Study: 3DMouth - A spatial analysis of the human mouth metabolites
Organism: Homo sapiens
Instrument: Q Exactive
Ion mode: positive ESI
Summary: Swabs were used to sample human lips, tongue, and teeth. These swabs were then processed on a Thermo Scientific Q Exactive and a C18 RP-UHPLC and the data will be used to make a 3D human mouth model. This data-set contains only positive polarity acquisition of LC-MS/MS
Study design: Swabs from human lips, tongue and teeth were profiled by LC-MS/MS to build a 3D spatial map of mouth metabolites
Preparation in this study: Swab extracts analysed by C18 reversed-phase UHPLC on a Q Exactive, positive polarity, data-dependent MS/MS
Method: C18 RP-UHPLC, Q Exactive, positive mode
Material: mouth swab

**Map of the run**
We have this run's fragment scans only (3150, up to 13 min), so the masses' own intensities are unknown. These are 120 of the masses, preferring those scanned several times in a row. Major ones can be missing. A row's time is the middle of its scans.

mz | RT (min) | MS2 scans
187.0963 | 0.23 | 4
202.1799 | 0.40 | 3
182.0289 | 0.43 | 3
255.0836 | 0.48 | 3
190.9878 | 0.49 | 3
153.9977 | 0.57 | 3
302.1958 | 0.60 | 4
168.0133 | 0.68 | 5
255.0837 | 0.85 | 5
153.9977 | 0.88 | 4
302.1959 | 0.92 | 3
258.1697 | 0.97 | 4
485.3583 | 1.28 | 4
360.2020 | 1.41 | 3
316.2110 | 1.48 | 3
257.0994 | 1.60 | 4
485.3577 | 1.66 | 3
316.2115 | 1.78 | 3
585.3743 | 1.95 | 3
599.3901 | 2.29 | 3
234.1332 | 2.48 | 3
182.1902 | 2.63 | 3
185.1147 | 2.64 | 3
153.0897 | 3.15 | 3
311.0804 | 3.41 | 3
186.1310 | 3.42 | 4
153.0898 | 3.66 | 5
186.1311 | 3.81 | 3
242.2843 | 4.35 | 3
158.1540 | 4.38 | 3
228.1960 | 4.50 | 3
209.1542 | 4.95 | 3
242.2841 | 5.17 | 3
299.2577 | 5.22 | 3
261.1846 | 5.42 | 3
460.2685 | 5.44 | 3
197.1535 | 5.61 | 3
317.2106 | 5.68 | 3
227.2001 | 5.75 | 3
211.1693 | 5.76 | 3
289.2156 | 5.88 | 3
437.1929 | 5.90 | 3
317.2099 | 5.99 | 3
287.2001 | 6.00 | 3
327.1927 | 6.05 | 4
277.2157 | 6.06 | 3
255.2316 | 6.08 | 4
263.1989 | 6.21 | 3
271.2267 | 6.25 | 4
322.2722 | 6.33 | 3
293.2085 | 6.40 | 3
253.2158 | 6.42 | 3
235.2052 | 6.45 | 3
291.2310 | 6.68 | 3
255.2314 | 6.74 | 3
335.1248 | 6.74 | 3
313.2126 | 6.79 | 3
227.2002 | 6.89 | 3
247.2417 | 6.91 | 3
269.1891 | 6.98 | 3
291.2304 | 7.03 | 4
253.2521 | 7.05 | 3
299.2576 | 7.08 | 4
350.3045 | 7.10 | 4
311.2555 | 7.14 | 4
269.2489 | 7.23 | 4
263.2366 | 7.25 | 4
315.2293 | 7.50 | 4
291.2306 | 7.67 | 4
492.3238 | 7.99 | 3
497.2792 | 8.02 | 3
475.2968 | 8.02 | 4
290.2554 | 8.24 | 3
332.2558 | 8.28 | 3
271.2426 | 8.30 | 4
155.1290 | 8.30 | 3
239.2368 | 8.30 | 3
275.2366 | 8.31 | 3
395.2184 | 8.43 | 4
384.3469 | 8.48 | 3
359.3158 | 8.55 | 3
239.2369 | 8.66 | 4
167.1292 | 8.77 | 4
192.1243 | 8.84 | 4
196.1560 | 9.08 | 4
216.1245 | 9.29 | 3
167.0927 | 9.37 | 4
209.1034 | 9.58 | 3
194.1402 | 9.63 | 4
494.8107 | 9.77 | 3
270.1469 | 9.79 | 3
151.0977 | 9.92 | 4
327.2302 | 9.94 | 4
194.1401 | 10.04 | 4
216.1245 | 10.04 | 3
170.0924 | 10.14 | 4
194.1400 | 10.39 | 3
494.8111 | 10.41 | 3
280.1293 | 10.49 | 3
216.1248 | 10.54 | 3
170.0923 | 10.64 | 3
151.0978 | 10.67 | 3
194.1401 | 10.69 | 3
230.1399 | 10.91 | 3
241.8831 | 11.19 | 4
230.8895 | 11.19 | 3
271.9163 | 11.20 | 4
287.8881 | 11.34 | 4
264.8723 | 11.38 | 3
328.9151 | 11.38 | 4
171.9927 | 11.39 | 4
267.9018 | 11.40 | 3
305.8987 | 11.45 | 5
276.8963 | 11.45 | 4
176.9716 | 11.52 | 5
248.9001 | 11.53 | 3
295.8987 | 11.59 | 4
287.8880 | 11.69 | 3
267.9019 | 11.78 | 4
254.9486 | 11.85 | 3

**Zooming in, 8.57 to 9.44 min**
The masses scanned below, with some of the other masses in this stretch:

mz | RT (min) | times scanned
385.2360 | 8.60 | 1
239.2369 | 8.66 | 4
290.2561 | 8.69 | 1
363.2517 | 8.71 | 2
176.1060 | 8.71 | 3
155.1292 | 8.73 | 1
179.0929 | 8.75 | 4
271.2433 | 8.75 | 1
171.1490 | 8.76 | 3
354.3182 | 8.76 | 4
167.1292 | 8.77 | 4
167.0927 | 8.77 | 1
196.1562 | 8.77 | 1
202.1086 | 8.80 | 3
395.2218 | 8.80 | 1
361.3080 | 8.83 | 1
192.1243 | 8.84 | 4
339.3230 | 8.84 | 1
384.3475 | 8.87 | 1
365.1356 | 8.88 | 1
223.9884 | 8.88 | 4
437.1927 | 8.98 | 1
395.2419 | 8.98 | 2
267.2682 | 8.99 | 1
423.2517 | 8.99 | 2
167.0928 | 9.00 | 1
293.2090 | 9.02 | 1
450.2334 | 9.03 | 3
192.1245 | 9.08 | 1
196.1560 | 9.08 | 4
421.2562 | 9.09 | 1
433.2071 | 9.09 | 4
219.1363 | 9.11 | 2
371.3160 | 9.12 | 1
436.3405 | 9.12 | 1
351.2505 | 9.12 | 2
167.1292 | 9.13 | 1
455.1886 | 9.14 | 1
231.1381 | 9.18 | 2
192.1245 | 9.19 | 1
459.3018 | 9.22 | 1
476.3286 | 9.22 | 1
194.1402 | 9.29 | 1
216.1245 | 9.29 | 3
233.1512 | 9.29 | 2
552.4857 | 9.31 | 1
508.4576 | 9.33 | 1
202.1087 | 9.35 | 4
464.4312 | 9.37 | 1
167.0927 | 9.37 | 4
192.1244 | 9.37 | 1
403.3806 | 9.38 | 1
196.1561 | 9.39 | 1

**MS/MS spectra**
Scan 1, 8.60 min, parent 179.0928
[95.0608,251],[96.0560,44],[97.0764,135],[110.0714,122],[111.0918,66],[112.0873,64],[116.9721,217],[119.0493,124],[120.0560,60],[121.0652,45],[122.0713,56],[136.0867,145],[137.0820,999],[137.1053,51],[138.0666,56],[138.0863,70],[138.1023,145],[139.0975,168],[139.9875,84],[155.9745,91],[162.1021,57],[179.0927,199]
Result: Likely formula C8H10N4O ([M+H]+, ion C8H11N4O+).
Peak formulas, by exact mass:
- 179.0927: C8H11N4O+ precursor
- 138.0666: C6H8N3O+ (C2H3N lost)
- 137.0820: C6H9N4+ (C2H2O lost)
- 136.0867: C7H10N3+ (HNCO lost)
- 122.0713: C6H8N3+ (C2H3NO lost)
- 120.0560: C6H6N3+ (C2H5NO lost)
- 112.0873: C5H10N3+ (C3HNO lost)
- 111.0918: C6H11N2+ (C2N2O lost)
- 110.0714: C5H8N3+ (C3H3NO lost)
- 97.0764: C5H9N2+ (C3H2N2O lost)
- 96.0560: C4H6N3+ (C4H5NO lost)
- 95.0608: C5H7N2+ (C3H4N2O lost)

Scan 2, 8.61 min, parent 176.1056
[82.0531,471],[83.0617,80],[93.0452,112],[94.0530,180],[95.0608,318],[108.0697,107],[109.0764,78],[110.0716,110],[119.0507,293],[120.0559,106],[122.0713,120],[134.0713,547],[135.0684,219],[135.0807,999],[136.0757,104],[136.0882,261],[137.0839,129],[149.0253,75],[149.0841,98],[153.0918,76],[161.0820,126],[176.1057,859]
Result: Fragments with one fitting formula: 134.0713 C7H8N3+, 122.0713 C6H8N3+, 110.0716 C5H8N3+, 109.0764 C6H9N2+.

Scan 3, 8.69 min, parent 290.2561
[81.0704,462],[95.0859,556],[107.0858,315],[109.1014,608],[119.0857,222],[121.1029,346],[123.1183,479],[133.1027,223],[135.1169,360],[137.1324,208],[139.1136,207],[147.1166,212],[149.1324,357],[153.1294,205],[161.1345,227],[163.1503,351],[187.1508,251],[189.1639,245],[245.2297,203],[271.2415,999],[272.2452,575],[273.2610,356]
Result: Ion formula C20H33O+; adduct and structure open. What was isolated is the M+1 isotope of that ion.

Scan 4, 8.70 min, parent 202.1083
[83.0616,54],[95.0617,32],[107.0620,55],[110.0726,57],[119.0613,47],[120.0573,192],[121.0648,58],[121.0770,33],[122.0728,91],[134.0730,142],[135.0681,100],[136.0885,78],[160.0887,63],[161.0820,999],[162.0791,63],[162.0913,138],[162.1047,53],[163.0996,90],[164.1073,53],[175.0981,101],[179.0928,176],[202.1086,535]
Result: Tentative composition C10H12N5+. Another ion of the same compound would help confirm this.
Peak formulas, by exact mass:
- 202.1086: C10H12N5+ precursor
- 175.0981: C9H11N4+ (HCN lost)
- 162.0913: C8H10N4+•
- 161.0820: C8H9N4+ (C2H3N lost)
- 119.0613: C7H7N2+ (C3H5N3 lost)
- 110.0726: C5H8N3+ (C5H4N2 lost)
- 83.0616: C4H7N2+

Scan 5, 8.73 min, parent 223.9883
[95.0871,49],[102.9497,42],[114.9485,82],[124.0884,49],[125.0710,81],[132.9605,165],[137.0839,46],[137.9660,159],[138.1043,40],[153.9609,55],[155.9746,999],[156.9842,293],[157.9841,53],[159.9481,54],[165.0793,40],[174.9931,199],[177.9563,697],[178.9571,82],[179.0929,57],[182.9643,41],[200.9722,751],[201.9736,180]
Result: Likely inorganic or metal-containing ion.

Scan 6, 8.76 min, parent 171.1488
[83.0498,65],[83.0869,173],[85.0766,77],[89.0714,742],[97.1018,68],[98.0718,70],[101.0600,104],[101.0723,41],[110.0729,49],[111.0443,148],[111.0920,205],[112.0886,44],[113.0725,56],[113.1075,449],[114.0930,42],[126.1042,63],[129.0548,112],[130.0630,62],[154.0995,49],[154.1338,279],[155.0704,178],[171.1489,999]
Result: Likely formula C9H18N2O ([M+H]+, ion C9H19N2O+).
Peak formulas, by exact mass:
- 171.1489: C9H19N2O+ precursor
- 113.1075: C6H13N2+ (C3H6O lost)
- 111.0920: C6H11N2+ (C3H8O lost)
- 101.0723: C4H9N2O+ (C5H10 lost)
- 97.1018: C7H13+ (C2H6N2O lost)
- 89.0714: C3H9N2O+ (C6H10 lost)
- 85.0766: C4H9N2+ (C5H10O lost)
- 83.0498: C5H7O+ (C4H12N2 lost)

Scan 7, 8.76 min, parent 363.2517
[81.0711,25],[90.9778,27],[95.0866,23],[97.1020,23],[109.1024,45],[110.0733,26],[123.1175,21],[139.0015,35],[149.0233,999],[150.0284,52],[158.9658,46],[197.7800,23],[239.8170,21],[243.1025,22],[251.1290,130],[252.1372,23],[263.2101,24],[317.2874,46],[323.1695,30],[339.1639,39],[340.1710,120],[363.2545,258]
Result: Tentative composition C22H35O4+. A better scan would help confirm this.
Peak formulas, by exact mass:
- 363.2545: C22H35O4+ precursor
- 251.1290: C14H19O4+
- 149.0233: C8H5O3+
- 109.1024: C8H13+

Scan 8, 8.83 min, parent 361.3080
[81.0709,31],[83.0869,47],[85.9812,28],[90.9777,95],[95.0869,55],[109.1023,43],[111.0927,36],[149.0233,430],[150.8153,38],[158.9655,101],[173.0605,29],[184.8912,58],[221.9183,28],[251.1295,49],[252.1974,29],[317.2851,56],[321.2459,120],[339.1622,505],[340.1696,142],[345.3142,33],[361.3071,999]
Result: Ion formula C22H42NaO2+; adduct and structure open. Another ion of the same compound would help confirm this. Much of the strong signal is not assigned to this ion.

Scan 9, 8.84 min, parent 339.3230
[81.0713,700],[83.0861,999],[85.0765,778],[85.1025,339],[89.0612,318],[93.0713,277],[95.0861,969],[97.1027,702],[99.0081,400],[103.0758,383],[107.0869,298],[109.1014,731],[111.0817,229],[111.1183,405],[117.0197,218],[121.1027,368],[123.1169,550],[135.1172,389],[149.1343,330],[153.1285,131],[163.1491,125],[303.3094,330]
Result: Fragments with one fitting formula: 135.1172 C10H15+, 123.1169 C9H15+, 111.0817 C7H11O+, 109.1014 C8H13+, 103.0758 C5H11O2+, 99.0081 C4H3O3+, 95.0861 C7H11+, 85.0765 C4H9N2+, 83.0861 C6H11+.

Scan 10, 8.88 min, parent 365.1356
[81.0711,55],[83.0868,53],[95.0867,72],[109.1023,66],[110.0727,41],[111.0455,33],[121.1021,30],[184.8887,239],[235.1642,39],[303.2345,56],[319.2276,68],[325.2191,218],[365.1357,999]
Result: Fragments with one fitting formula: 121.1021 C9H13+, 109.1023 C8H13+, 95.0867 C7H11+, 81.0711 C6H9+.

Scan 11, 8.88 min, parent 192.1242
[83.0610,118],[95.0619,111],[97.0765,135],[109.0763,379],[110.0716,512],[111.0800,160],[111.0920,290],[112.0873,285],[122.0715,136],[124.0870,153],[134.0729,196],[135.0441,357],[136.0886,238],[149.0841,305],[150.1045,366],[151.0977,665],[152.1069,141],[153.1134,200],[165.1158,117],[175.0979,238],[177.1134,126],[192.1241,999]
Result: Ion formula C9H14N5+; adduct and structure open.
Peak formulas, by exact mass:
- 192.1241: C9H14N5+ precursor
- 175.0979: C9H11N4+ (NH3 lost)
- 153.1134: C7H13N4+ (C2HN lost)
- 152.1069: C7H12N4+•
- 151.0977: C7H11N4+ (C2H3N lost)
- 124.0870: C6H10N3+ (C3H4N2 lost)
- 122.0715: C6H8N3+ (C3H6N2 lost)
- 112.0873: C5H10N3+ (C4H4N2 lost)
- 111.0920: C6H11N2+ (C3H3N3 lost)
- 110.0716: C5H8N3+ (C4H6N2 lost)
- 109.0763: C6H9N2+ (C3H5N3 lost)
- 97.0765: C5H9N2+ (C4H5N3 lost)
- 83.0610: C4H7N2+

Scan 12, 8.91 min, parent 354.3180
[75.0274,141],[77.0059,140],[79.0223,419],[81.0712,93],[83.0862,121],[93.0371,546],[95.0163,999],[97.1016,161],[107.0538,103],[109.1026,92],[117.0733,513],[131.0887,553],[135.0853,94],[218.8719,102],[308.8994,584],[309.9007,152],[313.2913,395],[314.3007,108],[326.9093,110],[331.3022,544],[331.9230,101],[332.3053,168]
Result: Fragments with one fitting formula: 97.1016 C7H13+, 83.0862 C6H11+.

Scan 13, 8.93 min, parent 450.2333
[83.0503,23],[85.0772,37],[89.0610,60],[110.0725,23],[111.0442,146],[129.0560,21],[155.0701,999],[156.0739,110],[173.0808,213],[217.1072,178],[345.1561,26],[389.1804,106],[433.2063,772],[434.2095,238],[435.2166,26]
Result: Likely 1,4,7,14,17,20-hexaoxacyclohexacosane-8,13,21,26-tetrone, O=C1CCCCC(=O)OCCOCCOC(=O)CCCCC(=O)OCCOCCO1 (C20H32O10, [M+NH4]+). Class: Carboxylic acids and derivatives.
Chance of each structure for C20H32O10 [M+NH4]+:
- 1,4,7,14,17,20-hexaoxacyclohexacosane-8,13,21,26-tetrone, O=C1CCCCC(=O)OCCOCCOC(=O)CCCCC(=O)OCCOCCO1 (74%)
- other (26%)
Peak formulas, by exact mass:
- 433.2063: C20H33O10+ (NH3 lost)
- 389.1804: C18H29O9+ (C2H7NO lost)
- 217.1072: C10H17O5+
- 173.0808: C8H13O4+
- 155.0701: C8H11O3+
- 111.0442: C6H7O2+
- 89.0610: C4H9O2+

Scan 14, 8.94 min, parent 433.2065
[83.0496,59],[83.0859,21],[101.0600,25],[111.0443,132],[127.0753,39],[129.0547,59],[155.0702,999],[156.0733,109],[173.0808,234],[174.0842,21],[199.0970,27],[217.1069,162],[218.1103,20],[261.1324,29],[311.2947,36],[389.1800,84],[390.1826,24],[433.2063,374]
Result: [M+H]+ of C20H32O10; best candidate, uncertain: 1,4,7,14,17,20-hexaoxacyclohexacosane-8,13,21,26-tetrone, O=C1CCCCC(=O)OCCOCCOC(=O)CCCCC(=O)OCCOCCO1. Class: Carboxylic acids and derivatives.
Chance of each structure for C20H32O10 [M+H]+:
- 1,4,7,14,17,20-hexaoxacyclohexacosane-8,13,21,26-tetrone, O=C1CCCCC(=O)OCCOCCOC(=O)CCCCC(=O)OCCOCCO1 (67%)
- other (33%)
Peak formulas, by exact mass:
- 433.2063: C20H33O10+ precursor
- 389.1800: C18H29O9+ (C2H4O lost)
- 217.1069: C10H17O5+
- 173.0808: C8H13O4+
- 155.0702: C8H11O3+
- 129.0547: C6H9O3+
- 111.0443: C6H7O2+
- 83.0496: C5H7O+

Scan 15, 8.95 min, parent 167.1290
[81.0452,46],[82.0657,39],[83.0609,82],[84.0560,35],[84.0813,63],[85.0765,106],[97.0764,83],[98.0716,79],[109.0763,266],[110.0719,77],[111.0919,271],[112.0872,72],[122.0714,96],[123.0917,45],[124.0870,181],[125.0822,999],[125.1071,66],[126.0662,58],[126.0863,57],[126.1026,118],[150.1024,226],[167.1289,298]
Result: Likely formula C8H14N4 ([M+H]+, ion C8H15N4+).
Peak formulas, by exact mass:
- 167.1289: C8H15N4+ precursor
- 150.1024: C8H12N3+ (NH3 lost)
- 126.1026: C6H12N3+ (C2H3N lost)
- 125.1071: C7H13N2+ (CH2N2 lost)
- 125.0822: C5H9N4+ (C3H6 lost)
- 124.0870: C6H10N3+ (C2H5N lost)
- 123.0917: C7H11N2+ (CH4N2 lost)
- 122.0714: C6H8N3+ (C2H7N lost)
- 112.0872: C5H10N3+ (C3H5N lost)
- 111.0919: C6H11N2+ (C2H4N2 lost)
- 110.0719: C5H8N3+ (C3H7N lost)
- 109.0763: C6H9N2+ (C2H6N2 lost)
- 98.0716: C4H8N3+ (C4H7N lost)
- 97.0764: C5H9N2+ (C3H6N2 lost)
- 85.0765: C4H9N2+ (C4H6N2 lost)
- 84.0813: C5H10N+ (C3H5N3 lost)
- 83.0609: C4H7N2+ (C4H8N2 lost)
- 81.0452: C4H5N2+ (C4H10N2 lost)

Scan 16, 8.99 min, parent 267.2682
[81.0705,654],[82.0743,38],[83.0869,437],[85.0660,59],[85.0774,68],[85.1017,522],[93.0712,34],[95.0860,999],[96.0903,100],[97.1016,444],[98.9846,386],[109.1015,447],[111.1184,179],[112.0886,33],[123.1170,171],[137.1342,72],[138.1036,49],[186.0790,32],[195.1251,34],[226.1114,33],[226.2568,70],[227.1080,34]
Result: Ion formula C18H35O+; adduct and structure open. Class: Fatty Acyls.
Chance of each structure for C18H36O2 [M+H-H2O]+:
- stearic acid, CCCCCCCCCCCCCCCCCC(=O)O (10%)
- other (90%)
Peak formulas, by exact mass:
- 123.1170: C9H15+
- 109.1015: C8H13+
- 97.1016: C7H13+
- 95.0860: C7H11+
- 85.1017: C6H13+
- 85.0660: C5H9O+
- 81.0705: C6H9+

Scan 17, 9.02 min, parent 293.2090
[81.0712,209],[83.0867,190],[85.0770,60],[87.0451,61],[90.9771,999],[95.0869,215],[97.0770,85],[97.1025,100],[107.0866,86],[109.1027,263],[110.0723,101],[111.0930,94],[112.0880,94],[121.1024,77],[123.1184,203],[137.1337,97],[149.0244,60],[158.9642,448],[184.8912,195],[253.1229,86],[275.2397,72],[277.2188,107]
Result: Fragments with one fitting formula: 137.1337 C10H17+, 87.0451 C4H7O2+, 85.0770 C4H9N2+, 83.0867 C6H11+.

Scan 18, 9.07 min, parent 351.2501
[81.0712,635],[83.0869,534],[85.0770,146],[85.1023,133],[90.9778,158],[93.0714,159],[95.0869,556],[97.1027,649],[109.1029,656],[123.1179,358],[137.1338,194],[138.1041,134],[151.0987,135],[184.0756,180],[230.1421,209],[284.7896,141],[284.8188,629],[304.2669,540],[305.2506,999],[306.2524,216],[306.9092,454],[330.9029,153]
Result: Fragments with one fitting formula: 137.1338 C10H17+, 123.1179 C9H15+, 85.1023 C6H13+, 85.0770 C4H9N2+.

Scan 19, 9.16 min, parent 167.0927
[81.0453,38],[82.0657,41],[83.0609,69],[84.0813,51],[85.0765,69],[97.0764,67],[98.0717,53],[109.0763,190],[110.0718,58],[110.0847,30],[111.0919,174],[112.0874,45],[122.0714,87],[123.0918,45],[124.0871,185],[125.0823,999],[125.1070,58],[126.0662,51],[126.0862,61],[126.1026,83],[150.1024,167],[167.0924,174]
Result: Ion formula C7H11N4O+; adduct and structure open. Class: Organonitrogen compounds.
Peak formulas, by exact mass:
- 167.0924: C7H11N4O+ precursor
- 126.0662: C5H8N3O+ (C2H3N lost)
- 125.0823: C5H9N4+ (C2H2O lost)
- 124.0871: C6H10N3+ (HNCO lost)
- 122.0714: C6H8N3+ (CH3NO lost)
- 112.0874: C5H10N3+ (C2HNO lost)
- 111.0919: C6H11N2+ (CN2O lost)
- 110.0718: C5H8N3+ (C2H3NO lost)
- 109.0763: C6H9N2+ (CH2N2O lost)
- 98.0717: C4H8N3+ (C3H3NO lost)
- 97.0764: C5H9N2+ (C2H2N2O lost)
- 85.0765: C4H9N2+ (C3H2N2O lost)
- 84.0813: C5H10N+ (C2HN3O lost)
- 83.0609: C4H7N2+ (C3H4N2O lost)
- 82.0657: C5H8N+ (C2H3N3O lost)

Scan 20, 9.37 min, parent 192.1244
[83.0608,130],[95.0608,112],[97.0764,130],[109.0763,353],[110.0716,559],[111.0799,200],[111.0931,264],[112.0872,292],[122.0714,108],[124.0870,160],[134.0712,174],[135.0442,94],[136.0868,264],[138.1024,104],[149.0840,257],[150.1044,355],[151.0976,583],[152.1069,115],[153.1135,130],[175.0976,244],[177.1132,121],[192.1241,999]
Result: Ion formula C9H14N5+; adduct and structure open.
Peak formulas, by exact mass:
- 192.1241: C9H14N5+ precursor
- 175.0976: C9H11N4+ (NH3 lost)
- 153.1135: C7H13N4+ (C2HN lost)
- 151.0976: C7H11N4+ (C2H3N lost)
- 138.1024: C7H12N3+ (C2H2N2 lost)
- 136.0868: C7H10N3+ (C2H4N2 lost)
- 134.0712: C7H8N3+ (C2H6N2 lost)
- 124.0870: C6H10N3+ (C3H4N2 lost)
- 122.0714: C6H8N3+ (C3H6N2 lost)
- 112.0872: C5H10N3+ (C4H4N2 lost)
- 110.0716: C5H8N3+ (C4H6N2 lost)
- 109.0763: C6H9N2+ (C3H5N3 lost)
- 97.0764: C5H9N2+ (C4H5N3 lost)
- 95.0608: C5H7N2+ (C4H7N3 lost)
- 83.0608: C4H7N2+

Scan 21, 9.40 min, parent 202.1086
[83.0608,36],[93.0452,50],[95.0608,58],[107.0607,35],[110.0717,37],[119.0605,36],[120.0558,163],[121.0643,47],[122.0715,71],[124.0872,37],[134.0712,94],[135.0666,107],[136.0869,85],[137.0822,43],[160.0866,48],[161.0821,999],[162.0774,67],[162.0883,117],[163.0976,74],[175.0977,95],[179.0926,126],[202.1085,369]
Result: Ion formula C10H12N5+; adduct and structure open.
Peak formulas, by exact mass:
- 202.1085: C10H12N5+ precursor
- 175.0977: C9H11N4+ (HCN lost)
- 163.0976: C8H11N4+ (C2HN lost)
- 162.0774: C7H8N5+ (C3H4 lost)
- 161.0821: C8H9N4+ (C2H3N lost)
- 160.0866: C9H10N3+ (CH2N2 lost)
- 137.0822: C6H9N4+ (C4H3N lost)
- 136.0869: C7H10N3+ (C3H2N2 lost)
- 135.0666: C6H7N4+ (C4H5N lost)
- 134.0712: C7H8N3+ (C3H4N2 lost)
- 122.0715: C6H8N3+ (C4H4N2 lost)
- 120.0558: C6H6N3+ (C4H6N2 lost)
- 95.0608: C5H7N2+
- 93.0452: C5H5N2+

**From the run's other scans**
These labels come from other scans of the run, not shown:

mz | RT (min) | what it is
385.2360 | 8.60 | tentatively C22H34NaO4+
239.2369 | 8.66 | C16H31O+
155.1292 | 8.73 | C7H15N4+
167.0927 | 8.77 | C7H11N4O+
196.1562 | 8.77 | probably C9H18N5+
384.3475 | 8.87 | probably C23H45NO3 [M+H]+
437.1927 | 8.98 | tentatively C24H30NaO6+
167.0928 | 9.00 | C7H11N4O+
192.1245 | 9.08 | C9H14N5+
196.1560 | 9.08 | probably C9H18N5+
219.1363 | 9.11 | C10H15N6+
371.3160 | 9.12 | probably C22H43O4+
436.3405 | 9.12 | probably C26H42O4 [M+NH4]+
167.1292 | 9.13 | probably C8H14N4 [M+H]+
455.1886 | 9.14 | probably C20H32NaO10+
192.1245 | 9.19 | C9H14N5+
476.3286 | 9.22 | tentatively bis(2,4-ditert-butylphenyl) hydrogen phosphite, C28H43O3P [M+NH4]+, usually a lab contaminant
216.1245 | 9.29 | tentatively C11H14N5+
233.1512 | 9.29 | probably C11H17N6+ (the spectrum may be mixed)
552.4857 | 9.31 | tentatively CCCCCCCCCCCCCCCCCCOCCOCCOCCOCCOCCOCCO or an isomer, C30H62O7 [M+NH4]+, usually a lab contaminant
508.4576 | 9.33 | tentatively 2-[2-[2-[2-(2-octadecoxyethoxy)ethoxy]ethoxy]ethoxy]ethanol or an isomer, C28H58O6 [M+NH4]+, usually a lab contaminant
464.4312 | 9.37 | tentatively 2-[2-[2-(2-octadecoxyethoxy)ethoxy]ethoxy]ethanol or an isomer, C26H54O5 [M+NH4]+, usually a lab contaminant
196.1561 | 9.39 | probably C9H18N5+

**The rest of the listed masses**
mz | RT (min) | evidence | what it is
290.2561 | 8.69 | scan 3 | perhaps an isotope peak of C20H33O+
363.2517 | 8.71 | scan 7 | tentatively C22H35O4+
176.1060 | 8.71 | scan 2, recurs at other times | unlabelled (perhaps background, or a peak's tail)
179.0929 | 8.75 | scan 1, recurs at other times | probably C8H10N4O [M+H]+ (perhaps background, or a peak's tail)
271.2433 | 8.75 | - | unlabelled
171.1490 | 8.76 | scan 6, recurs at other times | probably C9H18N2O [M+H]+ (perhaps background, or a peak's tail)
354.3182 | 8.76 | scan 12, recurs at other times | unlabelled (perhaps background, or a peak's tail)
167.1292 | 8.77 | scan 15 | probably C8H14N4 [M+H]+
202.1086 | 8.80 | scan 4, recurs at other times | tentatively C10H12N5+ (perhaps background, or a peak's tail)
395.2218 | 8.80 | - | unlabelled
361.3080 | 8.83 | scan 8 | probably C22H42NaO2+ (the spectrum may be mixed)
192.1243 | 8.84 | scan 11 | C9H14N5+
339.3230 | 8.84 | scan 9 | unlabelled
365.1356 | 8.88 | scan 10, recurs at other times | unlabelled (perhaps background, or a peak's tail)
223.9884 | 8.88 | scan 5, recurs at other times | probably an inorganic or metal-containing ion (perhaps background, or a peak's tail)
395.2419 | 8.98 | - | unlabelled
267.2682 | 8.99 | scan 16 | C18H35O+
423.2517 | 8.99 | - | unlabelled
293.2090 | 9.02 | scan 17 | unlabelled
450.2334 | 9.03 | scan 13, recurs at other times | likely 1,4,7,14,17,20-hexaoxacyclohexacosane-8,13,21,26-tetrone, C20H32O10 [M+NH4]+, usually a lab contaminant (perhaps background, or a peak's tail)
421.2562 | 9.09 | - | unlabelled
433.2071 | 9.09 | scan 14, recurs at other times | tentatively 1,4,7,14,17,20-hexaoxacyclohexacosane-8,13,21,26-tetrone, C20H32O10 [M+H]+, usually a lab contaminant (perhaps background, or a peak's tail)
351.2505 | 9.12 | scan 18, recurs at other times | unlabelled (perhaps background, or a peak's tail)
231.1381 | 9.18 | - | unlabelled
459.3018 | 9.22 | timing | probably [M+H]+ of the molecule that gives 476.3286 (C28H43O3P), usually a lab contaminant
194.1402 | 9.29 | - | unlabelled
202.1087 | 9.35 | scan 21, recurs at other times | C10H12N5+ (perhaps background, or a peak's tail)
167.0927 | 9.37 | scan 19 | C7H11N4O+
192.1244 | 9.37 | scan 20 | C9H14N5+
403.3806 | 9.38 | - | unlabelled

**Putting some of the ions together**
- At 9.22 min, 2 masses probably come from one molecule, tentatively bis(2,4-ditert-butylphenyl) hydrogen phosphite (C28H43O3P), usually a lab contaminant: 476.3286 [M+NH4]+ and 459.3018 [M+H]+.